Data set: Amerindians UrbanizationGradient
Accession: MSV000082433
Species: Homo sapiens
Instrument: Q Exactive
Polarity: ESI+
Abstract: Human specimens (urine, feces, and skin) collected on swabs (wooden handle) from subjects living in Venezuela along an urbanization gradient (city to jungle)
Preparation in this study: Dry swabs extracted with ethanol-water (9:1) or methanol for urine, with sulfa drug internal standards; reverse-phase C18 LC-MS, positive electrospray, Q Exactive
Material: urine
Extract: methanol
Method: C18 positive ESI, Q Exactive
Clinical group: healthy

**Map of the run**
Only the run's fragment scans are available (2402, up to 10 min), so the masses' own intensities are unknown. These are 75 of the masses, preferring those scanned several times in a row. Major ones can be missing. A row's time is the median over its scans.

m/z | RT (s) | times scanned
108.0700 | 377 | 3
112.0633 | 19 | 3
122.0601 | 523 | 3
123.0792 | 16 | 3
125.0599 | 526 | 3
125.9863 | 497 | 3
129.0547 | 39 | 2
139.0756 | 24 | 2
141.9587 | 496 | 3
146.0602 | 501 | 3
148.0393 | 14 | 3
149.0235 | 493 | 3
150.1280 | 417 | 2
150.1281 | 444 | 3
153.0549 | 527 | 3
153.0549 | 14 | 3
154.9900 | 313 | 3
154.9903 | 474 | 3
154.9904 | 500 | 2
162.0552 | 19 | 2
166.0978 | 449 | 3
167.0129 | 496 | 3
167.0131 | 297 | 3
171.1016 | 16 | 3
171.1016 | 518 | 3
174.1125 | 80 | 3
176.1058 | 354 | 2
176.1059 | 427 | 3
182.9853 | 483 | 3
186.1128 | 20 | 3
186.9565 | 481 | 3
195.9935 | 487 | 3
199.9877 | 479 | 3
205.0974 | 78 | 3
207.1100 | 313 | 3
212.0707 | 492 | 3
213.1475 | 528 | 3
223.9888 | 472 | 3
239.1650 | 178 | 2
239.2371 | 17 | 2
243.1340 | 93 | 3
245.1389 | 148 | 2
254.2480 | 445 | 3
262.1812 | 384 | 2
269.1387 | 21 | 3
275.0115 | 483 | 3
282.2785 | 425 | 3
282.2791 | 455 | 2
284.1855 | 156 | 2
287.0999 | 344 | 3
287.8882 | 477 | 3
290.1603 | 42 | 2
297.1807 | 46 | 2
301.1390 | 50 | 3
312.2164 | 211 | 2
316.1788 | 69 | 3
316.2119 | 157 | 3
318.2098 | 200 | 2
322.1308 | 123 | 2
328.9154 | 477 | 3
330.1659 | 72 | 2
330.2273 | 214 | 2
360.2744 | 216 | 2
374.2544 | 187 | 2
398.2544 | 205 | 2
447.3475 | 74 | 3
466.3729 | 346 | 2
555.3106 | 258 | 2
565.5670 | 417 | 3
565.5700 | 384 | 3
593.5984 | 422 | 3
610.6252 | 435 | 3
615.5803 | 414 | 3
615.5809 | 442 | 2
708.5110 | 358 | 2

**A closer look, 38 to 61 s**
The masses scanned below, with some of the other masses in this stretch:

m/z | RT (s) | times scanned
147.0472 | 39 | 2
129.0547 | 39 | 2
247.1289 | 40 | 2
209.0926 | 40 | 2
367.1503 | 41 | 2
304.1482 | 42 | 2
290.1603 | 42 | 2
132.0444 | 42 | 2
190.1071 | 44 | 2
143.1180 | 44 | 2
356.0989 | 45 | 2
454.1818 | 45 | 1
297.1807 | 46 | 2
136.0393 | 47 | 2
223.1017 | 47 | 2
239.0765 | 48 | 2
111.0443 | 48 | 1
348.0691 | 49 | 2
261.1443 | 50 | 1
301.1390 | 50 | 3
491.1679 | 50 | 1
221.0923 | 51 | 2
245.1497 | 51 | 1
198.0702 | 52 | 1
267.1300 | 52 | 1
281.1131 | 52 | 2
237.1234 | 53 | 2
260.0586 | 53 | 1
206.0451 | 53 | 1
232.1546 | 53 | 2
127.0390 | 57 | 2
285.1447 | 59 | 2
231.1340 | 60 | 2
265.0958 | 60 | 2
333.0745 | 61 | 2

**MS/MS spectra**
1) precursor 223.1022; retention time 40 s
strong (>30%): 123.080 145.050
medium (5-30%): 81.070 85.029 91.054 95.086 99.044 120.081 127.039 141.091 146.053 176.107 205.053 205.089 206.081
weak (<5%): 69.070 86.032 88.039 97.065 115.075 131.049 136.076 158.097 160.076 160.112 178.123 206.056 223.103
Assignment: Fragments with one fitting formula: 120.081 C8H10N+. Commonly read as 120.081 (phenylalanine immonium), though other structures fit.

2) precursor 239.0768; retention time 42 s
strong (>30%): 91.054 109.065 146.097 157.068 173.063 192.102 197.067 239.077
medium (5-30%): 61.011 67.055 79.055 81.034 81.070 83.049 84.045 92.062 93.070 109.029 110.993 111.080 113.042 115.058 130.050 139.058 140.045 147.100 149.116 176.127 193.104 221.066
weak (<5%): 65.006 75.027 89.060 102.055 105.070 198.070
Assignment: Precursor loses H2O to 221.066, C2H2O to 197.067. Fragments with one fitting formula: 140.045 C5H6N3O2+, 130.050 C5H8NO3+, 84.045 C4H6NO+.

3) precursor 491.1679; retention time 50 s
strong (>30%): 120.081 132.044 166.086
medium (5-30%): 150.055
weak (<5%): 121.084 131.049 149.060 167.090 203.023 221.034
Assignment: Fragments with one fitting formula: 120.081 C8H10N+. Commonly read as 120.081 (phenylalanine immonium), though other structures fit.

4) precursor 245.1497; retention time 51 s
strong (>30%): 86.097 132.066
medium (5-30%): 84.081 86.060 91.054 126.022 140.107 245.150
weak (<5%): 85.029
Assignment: Tentatively CC(C)CC(N)C(=O)N1CC(O)CC1C(=O)O or a related isomer (C11H20N2O4, [M+H]+). Estimated probability 0.68. Likely class: Carboxylic acids and derivatives.
Fragment ions: 84.081: C5H10N+ loss of C6H11NO4 | 86.060: C4H8NO+ loss of C7H13NO3 | 86.097: C5H12N+ loss of C6H9NO4 | 91.054: C7H7+ | 132.066: C5H10NO3+ loss of C6H11NO | 140.107: C8H14NO+ loss of C3H7NO3 | 245.150: C11H21N2O4+ (precursor)

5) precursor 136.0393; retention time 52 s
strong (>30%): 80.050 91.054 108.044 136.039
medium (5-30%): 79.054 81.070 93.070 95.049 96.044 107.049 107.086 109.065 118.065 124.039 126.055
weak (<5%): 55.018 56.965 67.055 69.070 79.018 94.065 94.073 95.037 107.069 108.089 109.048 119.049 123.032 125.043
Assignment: The ion is C7H6NO2+.

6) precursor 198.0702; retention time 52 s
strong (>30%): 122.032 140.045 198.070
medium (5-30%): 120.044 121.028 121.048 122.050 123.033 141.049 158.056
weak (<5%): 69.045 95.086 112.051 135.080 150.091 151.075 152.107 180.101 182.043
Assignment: C7H9N4O3+; most likely C7H8N4O3 as [M+H]+. No structure assigned. Estimated probability 0.92. Likely class: Imidazopyrimidines. What was isolated is the M+1 isotope of that ion.

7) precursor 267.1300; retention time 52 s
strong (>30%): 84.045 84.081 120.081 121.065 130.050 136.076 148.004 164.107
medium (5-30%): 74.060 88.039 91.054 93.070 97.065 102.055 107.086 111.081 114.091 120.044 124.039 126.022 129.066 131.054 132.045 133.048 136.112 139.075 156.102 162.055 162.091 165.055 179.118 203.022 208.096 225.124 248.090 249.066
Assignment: Fragments with one fitting formula: 136.112 C9H14N+, 130.050 C5H8NO3+, 129.066 C5H9N2O2+, 111.081 C7H11O+, 107.086 C8H11+, 102.055 C4H8NO2+, 97.065 C6H9O+, 93.070 C7H9+, 88.039 C3H6NO2+, 84.081 C5H10N+, 84.045 C4H6NO+, 74.060 C3H8NO+. Commonly read as 84.081 (lysine or pipecolate immonium), 84.045 (glutamate or glutamine fragment), though other structures fit.

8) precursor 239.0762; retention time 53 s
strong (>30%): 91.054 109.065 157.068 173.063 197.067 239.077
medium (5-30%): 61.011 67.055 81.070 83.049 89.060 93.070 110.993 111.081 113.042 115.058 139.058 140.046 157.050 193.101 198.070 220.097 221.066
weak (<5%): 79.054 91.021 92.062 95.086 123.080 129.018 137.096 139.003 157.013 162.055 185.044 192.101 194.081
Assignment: Best ion formula, uncertain: C8H15O8+. This ion alone may not settle the call. Estimated probability 0.75.
Fragment ions: 67.055: C5H7+ loss of C3H8O8 | 81.070: C6H9+ loss of C2H6O8 | 83.049: C5H7O+ loss of C3H8O7 | 89.060: C4H9O2+ loss of C4H6O6 | 91.054: C7H7+ | 93.070: C7H9+ | 109.065: C7H9O+ | 157.050: C7H9O4+ | 185.044: C8H9O5+ loss of 3 H2O | 221.066: C8H13O7+ loss of H2O | 239.077: C8H15O8+ (precursor)

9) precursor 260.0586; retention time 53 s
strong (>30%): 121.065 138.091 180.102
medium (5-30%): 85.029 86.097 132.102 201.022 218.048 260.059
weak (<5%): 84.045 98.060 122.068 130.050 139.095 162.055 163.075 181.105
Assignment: Likely [4-(2-acetamidoethyl)phenyl] hydrogen sulfate, CC(=O)NCCc1ccc(OS(=O)(=O)O)cc1 (C10H13NO5S, [M+H]+). Estimated probability 0.74. Likely class: Organic sulfuric acids and derivatives.
Structure candidates for C10H13NO5S [M+H]+, most likely first: [4-(2-acetamidoethyl)phenyl] hydrogen sulfate, CC(=O)NCCc1ccc(OS(=O)(=O)O)cc1: 74% | none of these: 26%
Fragment ions: 85.029: C4H5O2+ loss of C6H9NO3S | 121.065: C8H9O+ loss of C2H5NO4S | 138.091: C8H12NO+ loss of C2H2O4S | 180.102: C10H14NO2+ loss of SO3 | 201.022: C8H9O4S+ loss of C2H5NO | 218.048: C8H12NO4S+ loss of C2H2O | 260.059: C10H14NO5S+ (precursor)

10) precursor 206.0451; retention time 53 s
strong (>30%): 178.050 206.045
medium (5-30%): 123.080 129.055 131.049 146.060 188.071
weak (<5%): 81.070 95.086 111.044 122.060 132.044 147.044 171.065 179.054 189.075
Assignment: C10H8NO4+; most likely C10H7NO4 as [M+H]+. No structure assigned. Estimated probability 0.79.
Structure candidates for C10H7NO4 [M+H]+, most likely first: xanthurenic acid, O=C(O)c1cc(O)c2cccc(O)c2n1: 21% | (8-hydroxy-4-oxo-1H-quinolin-2-yl) formate, O=COc1cc(=O)c2cccc(O)c2[nH]1: 5% | none of these: 74%
Fragment ions: 131.049: C9H7O+ loss of CHNO3 | 178.050: C9H8NO3+ loss of CO | 206.045: C10H8NO4+ (precursor)

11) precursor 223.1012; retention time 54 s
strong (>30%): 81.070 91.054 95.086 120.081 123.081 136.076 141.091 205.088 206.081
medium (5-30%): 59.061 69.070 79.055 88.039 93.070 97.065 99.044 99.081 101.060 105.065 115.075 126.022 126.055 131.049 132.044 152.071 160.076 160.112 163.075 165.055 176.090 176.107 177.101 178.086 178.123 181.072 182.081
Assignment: Fragments with one fitting formula: 160.112 C11H14N+, 120.081 C8H10N+, 115.075 C6H11O2+, 101.060 C5H9O2+, 99.081 C6H11O+, 95.086 C7H11+, 93.070 C7H9+, 91.054 C7H7+, 81.070 C6H9+, 79.055 C6H7+, 69.070 C5H9+, 59.061 C2H7N2+. Commonly read as 120.081 (phenylalanine immonium), 91.054 (benzyl or tropylium), though other structures fit.

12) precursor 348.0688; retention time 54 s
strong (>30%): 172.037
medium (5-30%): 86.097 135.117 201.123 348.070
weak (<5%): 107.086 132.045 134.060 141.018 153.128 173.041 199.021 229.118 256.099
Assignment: C14H15NNaO8+; most likely C14H15NO8 as [M+Na]+. No structure assigned. Estimated probability 0.83. Likely class: Organooxygen compounds.
Structure candidates for C14H15NO8 [M+Na]+, most likely first: Dihyroxy-1H-indole glucuronide I, O=C(O)C1OC(Oc2cc3[nH]ccc3cc2O)C(O)C(O)C1O: 8% | O=C1Nc2ccccc2C1OC1OC(C(=O)O)C(O)C(O)C1O (in silico): 5% | none of these: 87%
Fragment ions: 172.037: C8H7NNaO2+ loss of C6H8O6 | 199.021: C6H8NaO6+ loss of C8H7NO2 | 348.070: C14H15NNaO8+ (precursor)

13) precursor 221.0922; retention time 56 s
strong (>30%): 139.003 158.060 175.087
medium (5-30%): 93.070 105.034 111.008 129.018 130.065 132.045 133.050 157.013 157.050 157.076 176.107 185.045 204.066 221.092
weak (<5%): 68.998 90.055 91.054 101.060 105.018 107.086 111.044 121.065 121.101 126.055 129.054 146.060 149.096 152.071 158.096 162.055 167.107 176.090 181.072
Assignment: C11H13N2O3+; most likely C11H12N2O3 as [M+H]+. No structure assigned. Estimated probability 0.80. Likely class: Carboxylic acids and derivatives.
Structure candidates for C11H12N2O3 [M+H]+, most likely first: 2-hydroxy-tryptophan, NC(Cc1c(O)[nH]c2ccccc12)C(=O)O: 15% | Oxindolylalanine, NC(CC1C(=O)Nc2ccccc21)C(=O)O: 7% | none of these: 78%
Fragment ions: 91.054: C7H7+ loss of C4H6N2O3 | 93.070: C7H9+ loss of C4H4N2O3 | 105.034: C7H5O+ loss of C4H8N2O2 | 107.086: C8H11+ loss of C3H2N2O3 | 111.008: C5H3O3+ loss of C6H10N2 | 130.065: C9H8N+ loss of C2H5NO3 | 132.045: C8H6NO+ loss of C3H7NO2 | 146.060: C9H8NO+ loss of C2H5NO2 | 157.076: C10H9N2+ loss of CH2O2 + H2O | 158.060: C10H8NO+ loss of CH5NO2 | 175.087: C10H11N2O+ loss of CH2O2 | 204.066: C11H10NO3+ loss of NH3 | 221.092: C11H13N2O3+ (precursor)

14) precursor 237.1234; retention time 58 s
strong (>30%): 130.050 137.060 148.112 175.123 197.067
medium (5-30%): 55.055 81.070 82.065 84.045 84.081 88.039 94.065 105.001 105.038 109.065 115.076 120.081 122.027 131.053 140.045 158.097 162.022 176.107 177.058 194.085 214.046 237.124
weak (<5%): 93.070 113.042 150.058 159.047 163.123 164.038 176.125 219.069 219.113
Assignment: C12H17N2O3+; most likely C12H16N2O3 as [M+H]+. No structure assigned. Estimated probability 0.73.
Fragment ions: 55.055: C4H7+ loss of C8H10N2O3 | 81.070: C6H9+ loss of C6H8N2O3 | 82.065: C5H8N+ loss of C7H9NO3 | 84.045: C4H6NO+ loss of C8H11NO2 | 84.081: C5H10N+ loss of C7H7NO3 | 88.039: C3H6NO2+ loss of C9H11NO | 94.065: C6H8N+ loss of C6H9NO3 | 109.065: C7H9O+ loss of C5H8N2O2 | 115.076: C6H11O2+ loss of C6H6N2O | 120.081: C8H10N+ loss of C4H7NO3 | 130.050: C5H8NO3+ loss of C7H9N | 137.060: C8H9O2+ loss of C4H8N2O | 148.112: C10H14N+ loss of C2H3NO3 | 158.097: C11H12N+ loss of CH5NO3 | 175.123: C11H15N2+ loss of CH2O3 | 176.107: C11H14NO+ loss of CH3NO2 | 219.113: C12H15N2O2+ loss of H2O | 237.124: C12H17N2O3+ (precursor)

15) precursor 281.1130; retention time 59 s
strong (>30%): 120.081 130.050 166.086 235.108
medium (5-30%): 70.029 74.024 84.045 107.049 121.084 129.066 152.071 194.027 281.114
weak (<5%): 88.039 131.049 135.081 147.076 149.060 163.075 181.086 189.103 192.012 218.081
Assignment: Tentatively beta-aspartyl-phenylalanine, NC(CC(=O)NC(Cc1ccccc1)C(=O)O)C(=O)O (C13H16N2O5, [M+H]+). Estimated probability 0.59.
Structure candidates for C13H16N2O5 [M+H]+, most likely first: beta-aspartyl-phenylalanine, NC(CC(=O)NC(Cc1ccccc1)C(=O)O)C(=O)O: 59% | Asp-Phe, NC(CC(=O)O)C(=O)NC(Cc1ccccc1)C(=O)O: 5% | none of these: 36%
Fragment ions: 70.029: C3H4NO+ | 74.024: C2H4NO2+ | 84.045: C4H6NO+ loss of C9H11NO4 | 107.049: C7H7O+ loss of C6H10N2O4 | 120.081: C8H10N+ loss of C5H7NO5 | 129.066: C5H9N2O2+ loss of C8H8O3 | 130.050: C5H8NO3+ loss of C8H9NO2 | 147.076: C5H11N2O3+ loss of C8H6O2 | 152.071: C8H10NO2+ loss of C5H7NO3 | 166.086: C9H12NO2+ loss of C4H5NO3 | 235.108: C12H15N2O3+ loss of CH2O2 | 281.114: C13H17N2O5+ (precursor)

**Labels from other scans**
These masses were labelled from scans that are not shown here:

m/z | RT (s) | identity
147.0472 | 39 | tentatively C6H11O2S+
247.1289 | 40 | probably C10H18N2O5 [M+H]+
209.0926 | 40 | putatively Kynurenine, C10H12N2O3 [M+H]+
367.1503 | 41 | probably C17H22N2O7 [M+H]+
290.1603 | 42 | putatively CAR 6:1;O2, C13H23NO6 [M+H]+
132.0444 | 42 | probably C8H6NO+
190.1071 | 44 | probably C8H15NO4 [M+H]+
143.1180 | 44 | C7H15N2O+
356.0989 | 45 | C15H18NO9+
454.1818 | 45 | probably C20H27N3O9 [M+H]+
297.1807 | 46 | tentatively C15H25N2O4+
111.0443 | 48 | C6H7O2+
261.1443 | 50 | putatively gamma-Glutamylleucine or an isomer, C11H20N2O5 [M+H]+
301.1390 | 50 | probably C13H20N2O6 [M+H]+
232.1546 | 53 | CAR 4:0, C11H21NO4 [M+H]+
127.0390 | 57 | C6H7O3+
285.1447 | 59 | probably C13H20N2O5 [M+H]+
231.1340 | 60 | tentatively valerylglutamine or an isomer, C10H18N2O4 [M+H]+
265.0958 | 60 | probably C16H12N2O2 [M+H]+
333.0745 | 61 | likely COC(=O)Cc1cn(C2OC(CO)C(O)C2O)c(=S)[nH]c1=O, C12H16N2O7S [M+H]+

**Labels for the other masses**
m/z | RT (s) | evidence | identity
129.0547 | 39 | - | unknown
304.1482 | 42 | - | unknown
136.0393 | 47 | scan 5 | probably C7H6NO2+
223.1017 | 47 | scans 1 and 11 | unknown
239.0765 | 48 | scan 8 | tentatively C8H15O8+
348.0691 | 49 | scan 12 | probably C14H15NO8 [M+Na]+
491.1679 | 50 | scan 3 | unknown
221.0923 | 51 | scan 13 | probably C11H12N2O3 [M+H]+
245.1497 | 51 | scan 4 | tentatively CC(C)CC(N)C(=O)N1CC(O)CC1C(=O)O or an isomer, C11H20N2O4 [M+H]+
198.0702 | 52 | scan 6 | perhaps an isotope peak of C7H9N4O3+
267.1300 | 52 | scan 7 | unknown
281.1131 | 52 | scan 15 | tentatively beta-aspartyl-phenylalanine, C13H16N2O5 [M+H]+
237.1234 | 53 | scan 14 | probably C12H16N2O3 [M+H]+
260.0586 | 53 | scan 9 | likely [4-(2-acetamidoethyl)phenyl] hydrogen sulfate, C10H13NO5S [M+H]+
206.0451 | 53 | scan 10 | probably C10H7NO4 [M+H]+